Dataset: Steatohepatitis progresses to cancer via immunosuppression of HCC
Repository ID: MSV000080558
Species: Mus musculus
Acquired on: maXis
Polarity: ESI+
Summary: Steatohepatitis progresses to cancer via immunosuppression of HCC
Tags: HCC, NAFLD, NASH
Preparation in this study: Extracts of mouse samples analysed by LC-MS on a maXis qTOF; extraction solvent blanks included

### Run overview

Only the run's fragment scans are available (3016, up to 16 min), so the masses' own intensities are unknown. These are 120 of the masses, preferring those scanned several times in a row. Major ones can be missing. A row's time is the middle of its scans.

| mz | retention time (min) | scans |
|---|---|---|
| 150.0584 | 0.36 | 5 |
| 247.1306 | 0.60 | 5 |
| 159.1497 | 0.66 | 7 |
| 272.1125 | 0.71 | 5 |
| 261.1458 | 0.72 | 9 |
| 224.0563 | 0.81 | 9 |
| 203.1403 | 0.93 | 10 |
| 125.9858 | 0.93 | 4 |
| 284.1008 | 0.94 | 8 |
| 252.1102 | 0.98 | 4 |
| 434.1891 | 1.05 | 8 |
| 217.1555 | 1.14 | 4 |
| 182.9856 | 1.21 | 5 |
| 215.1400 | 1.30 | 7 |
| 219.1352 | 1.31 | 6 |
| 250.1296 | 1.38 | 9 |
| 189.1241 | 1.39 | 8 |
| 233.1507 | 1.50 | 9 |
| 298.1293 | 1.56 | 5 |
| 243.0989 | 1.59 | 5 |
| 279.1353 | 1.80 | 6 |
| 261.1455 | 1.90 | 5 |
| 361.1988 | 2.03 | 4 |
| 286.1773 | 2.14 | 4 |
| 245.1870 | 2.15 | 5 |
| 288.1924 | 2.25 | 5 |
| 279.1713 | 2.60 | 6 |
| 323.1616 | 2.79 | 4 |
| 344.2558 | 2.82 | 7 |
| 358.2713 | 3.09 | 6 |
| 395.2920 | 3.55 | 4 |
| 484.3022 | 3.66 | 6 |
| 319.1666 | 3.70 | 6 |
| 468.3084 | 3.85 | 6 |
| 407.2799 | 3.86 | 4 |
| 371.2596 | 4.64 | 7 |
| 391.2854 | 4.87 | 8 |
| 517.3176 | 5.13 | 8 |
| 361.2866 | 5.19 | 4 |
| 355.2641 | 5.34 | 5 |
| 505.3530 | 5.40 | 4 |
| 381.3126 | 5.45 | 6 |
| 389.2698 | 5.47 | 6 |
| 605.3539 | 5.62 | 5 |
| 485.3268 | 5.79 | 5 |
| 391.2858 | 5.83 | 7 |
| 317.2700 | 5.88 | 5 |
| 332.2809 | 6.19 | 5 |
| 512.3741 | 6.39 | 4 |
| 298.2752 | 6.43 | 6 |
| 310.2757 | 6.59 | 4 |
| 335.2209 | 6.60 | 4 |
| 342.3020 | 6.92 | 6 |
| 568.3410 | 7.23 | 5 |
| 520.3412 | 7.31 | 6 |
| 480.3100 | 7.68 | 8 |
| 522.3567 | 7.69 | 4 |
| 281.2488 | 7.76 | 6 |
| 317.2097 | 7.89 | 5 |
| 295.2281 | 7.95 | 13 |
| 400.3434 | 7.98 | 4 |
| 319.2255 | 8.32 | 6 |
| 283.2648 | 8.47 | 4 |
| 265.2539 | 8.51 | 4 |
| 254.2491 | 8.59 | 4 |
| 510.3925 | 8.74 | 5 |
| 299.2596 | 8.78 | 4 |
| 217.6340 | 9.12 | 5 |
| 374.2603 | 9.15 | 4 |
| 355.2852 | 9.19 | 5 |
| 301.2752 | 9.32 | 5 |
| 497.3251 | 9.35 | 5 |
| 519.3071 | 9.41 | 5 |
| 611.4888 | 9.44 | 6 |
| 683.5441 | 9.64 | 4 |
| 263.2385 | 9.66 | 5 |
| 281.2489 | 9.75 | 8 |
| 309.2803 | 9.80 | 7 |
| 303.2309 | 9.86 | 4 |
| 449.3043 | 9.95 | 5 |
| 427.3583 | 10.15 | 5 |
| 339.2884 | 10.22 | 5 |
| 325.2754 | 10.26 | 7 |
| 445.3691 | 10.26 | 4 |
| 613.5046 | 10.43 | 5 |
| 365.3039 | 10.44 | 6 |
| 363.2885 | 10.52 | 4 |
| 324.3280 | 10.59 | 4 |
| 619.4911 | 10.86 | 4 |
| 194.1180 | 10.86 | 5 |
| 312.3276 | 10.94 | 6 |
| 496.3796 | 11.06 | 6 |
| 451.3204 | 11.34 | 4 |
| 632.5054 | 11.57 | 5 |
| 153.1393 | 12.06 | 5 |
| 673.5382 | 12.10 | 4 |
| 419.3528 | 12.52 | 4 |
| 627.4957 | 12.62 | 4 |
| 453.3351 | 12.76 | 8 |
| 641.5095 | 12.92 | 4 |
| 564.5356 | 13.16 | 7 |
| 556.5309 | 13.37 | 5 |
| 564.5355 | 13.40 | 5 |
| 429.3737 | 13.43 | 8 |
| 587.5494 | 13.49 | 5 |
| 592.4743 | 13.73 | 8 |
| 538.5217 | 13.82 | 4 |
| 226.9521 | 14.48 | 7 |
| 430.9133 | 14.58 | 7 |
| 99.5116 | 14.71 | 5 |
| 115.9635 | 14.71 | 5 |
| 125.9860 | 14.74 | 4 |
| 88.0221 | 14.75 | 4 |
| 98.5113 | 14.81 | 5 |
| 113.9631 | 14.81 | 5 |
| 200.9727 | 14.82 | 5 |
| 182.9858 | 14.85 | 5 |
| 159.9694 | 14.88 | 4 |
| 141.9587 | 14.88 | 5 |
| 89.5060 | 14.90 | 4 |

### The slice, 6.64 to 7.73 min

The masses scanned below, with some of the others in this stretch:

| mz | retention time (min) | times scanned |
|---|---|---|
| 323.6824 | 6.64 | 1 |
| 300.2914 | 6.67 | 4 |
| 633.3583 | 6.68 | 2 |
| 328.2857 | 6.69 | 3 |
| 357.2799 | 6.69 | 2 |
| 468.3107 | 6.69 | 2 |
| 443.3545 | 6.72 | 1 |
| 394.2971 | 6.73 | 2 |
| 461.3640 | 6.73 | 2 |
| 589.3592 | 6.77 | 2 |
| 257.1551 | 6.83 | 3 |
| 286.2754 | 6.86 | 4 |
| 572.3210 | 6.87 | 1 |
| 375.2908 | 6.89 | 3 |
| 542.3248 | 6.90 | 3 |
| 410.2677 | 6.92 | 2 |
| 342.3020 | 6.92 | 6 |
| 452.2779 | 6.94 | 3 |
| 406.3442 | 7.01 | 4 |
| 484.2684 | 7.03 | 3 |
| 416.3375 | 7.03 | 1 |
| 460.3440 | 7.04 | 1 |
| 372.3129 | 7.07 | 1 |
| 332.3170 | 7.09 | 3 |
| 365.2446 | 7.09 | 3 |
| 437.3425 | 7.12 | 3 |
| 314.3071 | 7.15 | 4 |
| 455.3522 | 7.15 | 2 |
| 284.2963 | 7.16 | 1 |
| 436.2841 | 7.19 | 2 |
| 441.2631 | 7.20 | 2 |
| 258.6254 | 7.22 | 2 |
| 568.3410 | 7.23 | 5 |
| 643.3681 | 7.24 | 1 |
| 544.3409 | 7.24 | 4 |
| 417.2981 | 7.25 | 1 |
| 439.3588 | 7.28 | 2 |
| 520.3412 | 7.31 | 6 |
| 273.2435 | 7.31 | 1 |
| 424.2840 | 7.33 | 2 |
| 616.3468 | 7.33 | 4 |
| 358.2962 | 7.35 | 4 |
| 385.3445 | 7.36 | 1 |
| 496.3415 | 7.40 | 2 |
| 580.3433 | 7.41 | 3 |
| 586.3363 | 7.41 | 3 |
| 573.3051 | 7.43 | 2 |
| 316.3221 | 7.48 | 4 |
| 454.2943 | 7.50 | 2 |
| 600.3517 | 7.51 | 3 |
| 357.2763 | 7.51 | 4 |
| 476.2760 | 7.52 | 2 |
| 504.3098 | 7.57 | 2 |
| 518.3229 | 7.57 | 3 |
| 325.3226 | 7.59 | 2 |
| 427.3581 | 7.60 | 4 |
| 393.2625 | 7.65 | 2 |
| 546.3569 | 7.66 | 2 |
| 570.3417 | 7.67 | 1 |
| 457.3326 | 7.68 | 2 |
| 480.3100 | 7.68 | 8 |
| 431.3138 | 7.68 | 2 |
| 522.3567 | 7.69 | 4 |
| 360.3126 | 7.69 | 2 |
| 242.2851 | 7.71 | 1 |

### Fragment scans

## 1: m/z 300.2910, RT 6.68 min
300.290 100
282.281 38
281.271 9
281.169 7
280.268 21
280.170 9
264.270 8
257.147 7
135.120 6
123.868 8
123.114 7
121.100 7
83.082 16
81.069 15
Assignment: Composition C18H38NO2+; not identified further.

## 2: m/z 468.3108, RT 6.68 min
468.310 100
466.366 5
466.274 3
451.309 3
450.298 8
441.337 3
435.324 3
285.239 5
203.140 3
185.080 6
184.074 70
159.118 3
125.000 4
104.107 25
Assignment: LPC 14:0, C22H46NO7P, [M+H]+; lysophosphatidylcholine by its class-specific fragments.
Peak formulas, by exact mass: m/z 104.107 C5H14NO+; m/z 125.000 C2H6O4P+; m/z 159.118 C12H15+; m/z 184.074 C5H15NO4P+; m/z 450.298 C22H45NO6P+ loss of H2O; m/z 468.310 C22H47NO7P+ precursor

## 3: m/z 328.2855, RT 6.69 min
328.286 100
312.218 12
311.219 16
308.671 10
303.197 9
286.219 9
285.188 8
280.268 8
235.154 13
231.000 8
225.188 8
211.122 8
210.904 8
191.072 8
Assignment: Best ion formula, uncertain: C19H38NO3+.

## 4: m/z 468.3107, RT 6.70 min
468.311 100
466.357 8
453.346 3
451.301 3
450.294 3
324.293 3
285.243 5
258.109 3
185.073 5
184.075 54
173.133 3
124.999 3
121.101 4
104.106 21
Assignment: lysophosphatidylcholine; LPC 14:0; C22H46NO7P; [M+H]+.
Peak formulas, by exact mass: m/z 121.101 C9H13+; m/z 124.999 C2H6O4P+; m/z 173.133 C13H17+; m/z 258.109 C8H21NO6P+; m/z 285.243 C17H33O3+; m/z 468.311 C22H47NO7P+ precursor

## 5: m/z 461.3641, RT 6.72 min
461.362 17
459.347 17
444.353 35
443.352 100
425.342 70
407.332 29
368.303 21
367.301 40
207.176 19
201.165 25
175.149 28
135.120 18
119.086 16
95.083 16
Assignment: Composition C29H49O4+; not identified further. (p = 1.00).
Peak formulas, by exact mass: m/z 119.086 C9H11+; m/z 175.149 C13H19+; m/z 201.165 C15H21+; m/z 367.301 C26H39O+; m/z 407.332 C29H43O+ loss of 3 H2O; m/z 425.342 C29H45O2+ loss of 2 H2O; m/z 443.352 C29H47O3+ loss of H2O; m/z 461.362 C29H49O4+ precursor

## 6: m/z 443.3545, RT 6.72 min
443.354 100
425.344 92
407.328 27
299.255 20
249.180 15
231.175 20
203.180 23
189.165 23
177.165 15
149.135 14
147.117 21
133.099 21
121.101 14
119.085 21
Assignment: Composition C29H47O3+; not identified further.

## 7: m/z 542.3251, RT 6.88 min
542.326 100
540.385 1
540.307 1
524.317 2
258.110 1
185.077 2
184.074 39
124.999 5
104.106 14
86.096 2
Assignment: Level 3: LPC 20:5 | C28H48NO7P | [M+H]+. Double-bond position and branching are not determined.
Peak formulas, by exact mass: m/z 86.096 C5H12N+; m/z 124.999 C2H6O4P+; m/z 184.074 C5H15NO4P+; m/z 542.326 C28H49NO7P+ precursor

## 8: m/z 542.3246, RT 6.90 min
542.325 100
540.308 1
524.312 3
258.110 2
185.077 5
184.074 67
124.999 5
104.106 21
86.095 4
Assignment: lysophosphatidylcholine; LPC 20:5; C28H48NO7P; [M+H]+. The chain is known only by its carbons and double bonds.
Peak formulas, by exact mass: m/z 104.106 C5H14NO+; m/z 184.074 C5H15NO4P+; m/z 524.312 C28H47NO6P+ loss of H2O; m/z 542.325 C28H49NO7P+ precursor

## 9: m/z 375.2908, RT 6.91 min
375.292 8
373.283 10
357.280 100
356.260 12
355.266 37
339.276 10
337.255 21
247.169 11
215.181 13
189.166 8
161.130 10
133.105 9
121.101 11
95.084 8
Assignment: Composition C24H39O3+; not identified further. (p = 1.00). Class: Steroids and steroid derivatives.
Peak formulas, by exact mass: m/z 121.101 C9H13+; m/z 247.169 C16H23O2+; m/z 357.280 C24H37O2+ loss of H2O; m/z 375.292 C24H39O3+ precursor

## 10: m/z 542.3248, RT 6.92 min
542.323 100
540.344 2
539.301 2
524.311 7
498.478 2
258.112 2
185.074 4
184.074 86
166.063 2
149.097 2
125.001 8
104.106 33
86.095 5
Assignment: [M+H]+ of LPC 20:5, C28H48NO7P (rule-based lipid annotation).
Peak formulas, by exact mass: m/z 125.001 C2H6O4P+; m/z 184.074 C5H15NO4P+; m/z 524.311 C28H47NO6P+ loss of H2O; m/z 542.323 C28H49NO7P+ precursor

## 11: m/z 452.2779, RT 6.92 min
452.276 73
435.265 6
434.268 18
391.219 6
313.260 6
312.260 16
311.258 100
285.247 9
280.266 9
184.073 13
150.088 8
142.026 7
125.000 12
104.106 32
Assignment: Composition C21H43NO7P+; not identified further. (p = 0.98). Class: Glycerophospholipids.
Peak formulas, by exact mass: m/z 125.000 C2H6O4P+; m/z 142.026 C2H9NO4P+; m/z 184.073 C5H15NO4P+; m/z 311.258 C19H35O3+; m/z 434.268 C21H41NO6P+ loss of H2O; m/z 452.276 C21H43NO7P+ precursor

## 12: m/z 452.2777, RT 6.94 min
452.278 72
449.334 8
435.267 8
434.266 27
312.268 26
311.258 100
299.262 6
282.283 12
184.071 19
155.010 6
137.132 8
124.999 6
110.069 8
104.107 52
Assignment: Composition C21H43NO7P+; not identified further. (p = 0.96). Class: Glycerophospholipids.
Peak formulas, by exact mass: m/z 104.107 C5H14NO+; m/z 137.132 C10H17+; m/z 155.010 C3H8O5P+; m/z 311.258 C19H35O3+; m/z 434.266 C21H41NO6P+ loss of H2O; m/z 452.278 C21H43NO7P+ precursor

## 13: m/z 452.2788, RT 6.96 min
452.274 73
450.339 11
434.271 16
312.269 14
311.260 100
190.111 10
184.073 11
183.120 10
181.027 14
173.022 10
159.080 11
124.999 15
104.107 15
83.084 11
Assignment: Level 4: C21H43NO7P+.
Peak formulas, by exact mass: m/z 104.107 C5H14NO+; m/z 124.999 C2H6O4P+; m/z 159.080 C11H11O+; m/z 173.022 C3H10O6P+; m/z 181.027 C5H10O5P+; m/z 184.073 C5H15NO4P+; m/z 452.274 C21H43NO7P+ precursor

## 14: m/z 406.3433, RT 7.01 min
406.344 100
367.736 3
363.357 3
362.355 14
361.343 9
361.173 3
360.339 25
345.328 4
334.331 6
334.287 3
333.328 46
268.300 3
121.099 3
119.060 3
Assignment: Ion C24H44N3O2+, likely [M+H]+ of C24H43N3O2; structure open. (p = 0.93). Class: Carboxylic acids and derivatives.
Peak formulas, by exact mass: m/z 119.060 C7H7N2+; m/z 268.300 C18H38N+; m/z 333.328 C22H41N2+ loss of C2H3NO2; m/z 345.328 C23H41N2+ loss of CH3NO2; m/z 360.339 C23H42N3+ loss of CH2O2; m/z 362.355 C23H44N3+ loss of CO2; m/z 406.344 C24H44N3O2+ precursor

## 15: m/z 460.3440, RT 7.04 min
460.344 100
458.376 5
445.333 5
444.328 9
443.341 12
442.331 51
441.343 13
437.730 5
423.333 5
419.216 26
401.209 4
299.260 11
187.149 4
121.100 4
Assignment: Composition C28H46NO4+; not identified further. (p = 0.94).
Peak formulas, by exact mass: m/z 187.149 C14H19+; m/z 299.260 C21H33N+•; m/z 442.331 C28H44NO3+ loss of H2O; m/z 443.341 C28H45NO3+•; m/z 460.344 C28H46NO4+ precursor

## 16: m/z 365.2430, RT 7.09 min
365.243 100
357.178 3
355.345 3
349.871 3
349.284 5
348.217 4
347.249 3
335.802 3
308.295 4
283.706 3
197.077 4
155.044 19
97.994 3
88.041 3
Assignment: Best ion formula, uncertain: C20H33N2O4+. A better scan would help confirm this.

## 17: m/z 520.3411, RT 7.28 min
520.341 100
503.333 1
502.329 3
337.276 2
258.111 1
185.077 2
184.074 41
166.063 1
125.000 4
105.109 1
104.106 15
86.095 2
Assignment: Fragments are those of a lysophosphatidylcholine. Mass fits LPC 18:2, C26H50NO7P, as [M+H]+. The chain is known only by its carbons and double bonds.
Peak formulas, by exact mass: m/z 125.000 C2H6O4P+; m/z 184.074 C5H15NO4P+; m/z 502.329 C26H49NO6P+ loss of H2O; m/z 520.341 C26H51NO7P+ precursor

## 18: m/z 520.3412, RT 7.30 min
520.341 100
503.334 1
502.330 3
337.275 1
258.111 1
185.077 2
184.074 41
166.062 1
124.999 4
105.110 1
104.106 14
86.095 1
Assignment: Lipid: LPC 18:2 (C26H50NO7P, [M+H]+).
Peak formulas, by exact mass: m/z 104.106 C5H14NO+; m/z 124.999 C2H6O4P+; m/z 184.074 C5H15NO4P+; m/z 502.330 C26H49NO6P+ loss of H2O; m/z 520.341 C26H51NO7P+ precursor

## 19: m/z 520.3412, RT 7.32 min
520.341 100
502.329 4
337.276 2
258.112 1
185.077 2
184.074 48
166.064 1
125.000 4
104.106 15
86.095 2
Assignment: [M+H]+ of LPC 18:2, C26H50NO7P (rule-based lipid annotation). The chain is known only by its carbons and double bonds.
Peak formulas, by exact mass: m/z 104.106 C5H14NO+; m/z 125.000 C2H6O4P+; m/z 184.074 C5H15NO4P+; m/z 502.329 C26H49NO6P+ loss of H2O; m/z 520.341 C26H51NO7P+ precursor

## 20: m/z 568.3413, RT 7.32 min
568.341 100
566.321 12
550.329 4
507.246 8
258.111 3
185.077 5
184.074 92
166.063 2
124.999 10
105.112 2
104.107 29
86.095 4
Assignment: lysophosphatidylcholine; LPC 22:6; C30H50NO7P; [M+H]+.
Peak formulas, by exact mass: m/z 104.107 C5H14NO+; m/z 124.999 C2H6O4P+; m/z 184.074 C5H15NO4P+; m/z 550.329 C30H49NO6P+ loss of H2O; m/z 568.341 C30H51NO7P+ precursor

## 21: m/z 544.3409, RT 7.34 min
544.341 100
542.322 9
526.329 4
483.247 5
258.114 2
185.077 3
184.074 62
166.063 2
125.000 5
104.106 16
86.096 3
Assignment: Level 3: LPC 20:4 | C28H50NO7P | [M+H]+. Double-bond position and branching are not determined.
Peak formulas, by exact mass: m/z 86.096 C5H12N+; m/z 104.106 C5H14NO+; m/z 125.000 C2H6O4P+; m/z 184.074 C5H15NO4P+; m/z 526.329 C28H49NO6P+ loss of H2O; m/z 544.341 C28H51NO7P+ precursor

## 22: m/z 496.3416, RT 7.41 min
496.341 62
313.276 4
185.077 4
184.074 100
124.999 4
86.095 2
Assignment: Composition C24H51NO7P+; not identified further. (p = 0.99). Class: Glycerophospholipids.
Peak formulas, by exact mass: m/z 124.999 C2H6O4P+; m/z 184.074 C5H15NO4P+; m/z 496.341 C24H51NO7P+ precursor

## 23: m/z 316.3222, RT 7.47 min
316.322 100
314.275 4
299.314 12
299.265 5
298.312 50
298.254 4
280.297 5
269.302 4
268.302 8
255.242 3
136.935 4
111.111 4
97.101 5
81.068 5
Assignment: Composition C19H42NO2+; not identified further. (p = 0.98).
Peak formulas, by exact mass: m/z 97.101 C7H13+; m/z 298.312 C19H40NO+ loss of H2O; m/z 316.322 C19H42NO2+ precursor

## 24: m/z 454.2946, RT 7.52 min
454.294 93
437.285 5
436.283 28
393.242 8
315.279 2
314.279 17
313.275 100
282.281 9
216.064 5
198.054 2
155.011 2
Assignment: LPE 16:0, C21H44NO7P, [M+H]+; lysophosphatidylethanolamine by its class-specific fragments.
Peak formulas, by exact mass: m/z 216.064 C5H15NO6P+; m/z 282.281 C18H36NO+; m/z 313.275 C19H37O3+; m/z 436.283 C21H43NO6P+ loss of H2O; m/z 454.294 C21H45NO7P+ precursor

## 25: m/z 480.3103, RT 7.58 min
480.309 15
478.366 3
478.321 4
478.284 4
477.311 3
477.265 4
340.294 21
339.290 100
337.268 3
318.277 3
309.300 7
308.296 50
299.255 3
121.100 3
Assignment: [M+H]+ of LPE 18:1, C23H46NO7P (rule-based lipid annotation).
Peak formulas, by exact mass: m/z 308.296 C20H38NO+; m/z 339.290 C21H39O3+; m/z 480.309 C23H47NO7P+ precursor

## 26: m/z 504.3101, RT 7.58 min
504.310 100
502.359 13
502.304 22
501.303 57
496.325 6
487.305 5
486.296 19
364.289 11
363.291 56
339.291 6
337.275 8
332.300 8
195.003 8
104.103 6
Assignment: [M+H]+ of LPE 20:3, C25H46NO7P (rule-based lipid annotation). The chain is known only by its carbons and double bonds.
Peak formulas, by exact mass: m/z 337.275 C21H37O3+; m/z 339.291 C21H39O3+; m/z 363.291 C23H39O3+; m/z 486.296 C25H45NO6P+ loss of H2O; m/z 504.310 C25H47NO7P+ precursor

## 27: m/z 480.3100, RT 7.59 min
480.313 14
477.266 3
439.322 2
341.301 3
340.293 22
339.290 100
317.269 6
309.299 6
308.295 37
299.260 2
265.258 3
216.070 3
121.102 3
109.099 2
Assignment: Level 3: LPE 18:1 | C23H46NO7P | [M+H]+.
Peak formulas, by exact mass: m/z 308.295 C20H38NO+; m/z 317.269 C18H37O4+; m/z 339.290 C21H39O3+; m/z 480.313 C23H47NO7P+ precursor

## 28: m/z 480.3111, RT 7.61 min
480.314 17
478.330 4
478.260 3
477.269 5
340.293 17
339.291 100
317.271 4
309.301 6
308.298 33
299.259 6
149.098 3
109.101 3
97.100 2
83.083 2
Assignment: Level 3: LPE 18:1 | C23H46NO7P | [M+H]+.
Peak formulas, by exact mass: m/z 299.259 C18H35O3+; m/z 480.314 C23H47NO7P+ precursor

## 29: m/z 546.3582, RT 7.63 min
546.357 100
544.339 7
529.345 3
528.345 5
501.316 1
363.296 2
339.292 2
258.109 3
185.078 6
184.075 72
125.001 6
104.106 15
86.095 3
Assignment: lysophosphatidylcholine; LPC 20:3; C28H52NO7P; [M+H]+.
Peak formulas, by exact mass: m/z 104.106 C5H14NO+; m/z 125.001 C2H6O4P+; m/z 528.345 C28H51NO6P+ loss of H2O; m/z 546.357 C28H53NO7P+ precursor

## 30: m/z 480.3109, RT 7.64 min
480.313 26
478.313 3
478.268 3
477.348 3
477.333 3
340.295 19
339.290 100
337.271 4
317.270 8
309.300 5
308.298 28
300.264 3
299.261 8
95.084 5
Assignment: Lipid: LPE 18:1 (C23H46NO7P, [M+H]+).
Peak formulas, by exact mass: m/z 317.270 C18H37O4+; m/z 339.290 C21H39O3+; m/z 480.313 C23H47NO7P+ precursor

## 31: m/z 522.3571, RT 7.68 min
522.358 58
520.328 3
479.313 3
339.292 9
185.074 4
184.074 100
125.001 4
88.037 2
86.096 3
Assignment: Composition C26H53NO7P+; not identified further. (p = 1.00). Class: Glycerophospholipids.
Peak formulas, by exact mass: m/z 184.074 C5H15NO4P+; m/z 522.358 C26H53NO7P+ precursor

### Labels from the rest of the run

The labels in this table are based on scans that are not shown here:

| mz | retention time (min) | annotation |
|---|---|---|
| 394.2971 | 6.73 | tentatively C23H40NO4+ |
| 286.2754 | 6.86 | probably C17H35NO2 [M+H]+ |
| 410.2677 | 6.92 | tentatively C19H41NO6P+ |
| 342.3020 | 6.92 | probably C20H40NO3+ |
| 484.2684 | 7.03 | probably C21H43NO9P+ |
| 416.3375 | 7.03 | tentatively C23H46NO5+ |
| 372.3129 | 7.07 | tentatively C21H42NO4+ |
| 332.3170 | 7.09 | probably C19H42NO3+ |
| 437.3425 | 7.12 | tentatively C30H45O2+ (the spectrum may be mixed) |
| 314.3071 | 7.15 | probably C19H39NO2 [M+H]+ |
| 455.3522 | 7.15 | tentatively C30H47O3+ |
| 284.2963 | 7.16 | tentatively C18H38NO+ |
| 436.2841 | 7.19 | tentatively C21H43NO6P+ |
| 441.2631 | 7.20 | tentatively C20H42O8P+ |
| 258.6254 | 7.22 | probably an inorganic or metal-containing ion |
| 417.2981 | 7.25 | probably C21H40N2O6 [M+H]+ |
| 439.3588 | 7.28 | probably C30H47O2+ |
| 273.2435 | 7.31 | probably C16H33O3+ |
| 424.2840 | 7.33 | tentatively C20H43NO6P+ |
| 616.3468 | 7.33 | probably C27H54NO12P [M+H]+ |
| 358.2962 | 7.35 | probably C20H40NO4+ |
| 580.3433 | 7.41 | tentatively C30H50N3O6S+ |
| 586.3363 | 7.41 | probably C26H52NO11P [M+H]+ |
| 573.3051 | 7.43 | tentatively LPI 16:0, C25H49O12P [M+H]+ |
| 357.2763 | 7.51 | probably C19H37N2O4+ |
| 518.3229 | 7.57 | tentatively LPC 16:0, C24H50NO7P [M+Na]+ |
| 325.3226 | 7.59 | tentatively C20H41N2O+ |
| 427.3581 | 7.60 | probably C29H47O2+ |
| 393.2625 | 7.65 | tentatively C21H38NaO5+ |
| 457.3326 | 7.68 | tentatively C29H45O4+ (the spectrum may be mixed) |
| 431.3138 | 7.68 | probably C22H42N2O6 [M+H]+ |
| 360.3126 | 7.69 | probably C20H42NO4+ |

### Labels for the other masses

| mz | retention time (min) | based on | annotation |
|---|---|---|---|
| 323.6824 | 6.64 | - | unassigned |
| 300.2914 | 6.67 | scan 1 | probably C18H38NO2+ |
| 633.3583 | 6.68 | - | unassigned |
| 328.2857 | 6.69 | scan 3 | tentatively C19H38NO3+ |
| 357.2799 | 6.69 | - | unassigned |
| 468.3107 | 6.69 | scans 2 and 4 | LPC 14:0, C22H46NO7P [M+H]+ |
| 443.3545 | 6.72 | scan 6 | probably C29H47O3+ |
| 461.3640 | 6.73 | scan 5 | C29H49O4+ |
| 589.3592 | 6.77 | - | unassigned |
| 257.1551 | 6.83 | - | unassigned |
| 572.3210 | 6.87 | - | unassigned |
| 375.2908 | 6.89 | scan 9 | C24H39O3+ |
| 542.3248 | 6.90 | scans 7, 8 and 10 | LPC 20:5, C28H48NO7P [M+H]+ |
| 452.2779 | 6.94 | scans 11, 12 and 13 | C21H43NO7P+ |
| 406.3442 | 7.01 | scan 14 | probably C24H43N3O2 [M+H]+ |
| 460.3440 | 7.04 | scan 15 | C28H46NO4+ |
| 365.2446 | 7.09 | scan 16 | tentatively C20H33N2O4+ |
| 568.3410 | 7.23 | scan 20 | LPC 22:6, C30H50NO7P [M+H]+ |
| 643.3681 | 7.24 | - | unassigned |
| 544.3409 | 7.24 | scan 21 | LPC 20:4, C28H50NO7P [M+H]+ |
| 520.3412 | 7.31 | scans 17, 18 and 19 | LPC 18:2, C26H50NO7P [M+H]+ |
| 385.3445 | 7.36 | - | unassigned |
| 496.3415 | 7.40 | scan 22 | C24H51NO7P+ |
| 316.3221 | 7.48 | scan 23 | C19H42NO2+ |
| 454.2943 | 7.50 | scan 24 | LPE 16:0, C21H44NO7P [M+H]+ |
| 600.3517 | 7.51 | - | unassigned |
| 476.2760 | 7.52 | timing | probably [M+Na]+ of the molecule that gives 454.2943 (LPE 16:0) |
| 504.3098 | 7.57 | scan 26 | LPE 20:3, C25H46NO7P [M+H]+ |
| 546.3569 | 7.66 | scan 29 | LPC 20:3, C28H52NO7P [M+H]+ |
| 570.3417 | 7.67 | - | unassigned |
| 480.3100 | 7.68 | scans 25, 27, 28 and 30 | LPE 18:1, C23H46NO7P [M+H]+ |
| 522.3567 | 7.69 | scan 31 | C26H53NO7P+ |
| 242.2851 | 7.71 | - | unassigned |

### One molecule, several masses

- At 7.50 min, 2 masses probably come from one molecule, LPE 16:0 (C21H44NO7P): 454.2943 [M+H]+ and 476.2760 [M+Na]+.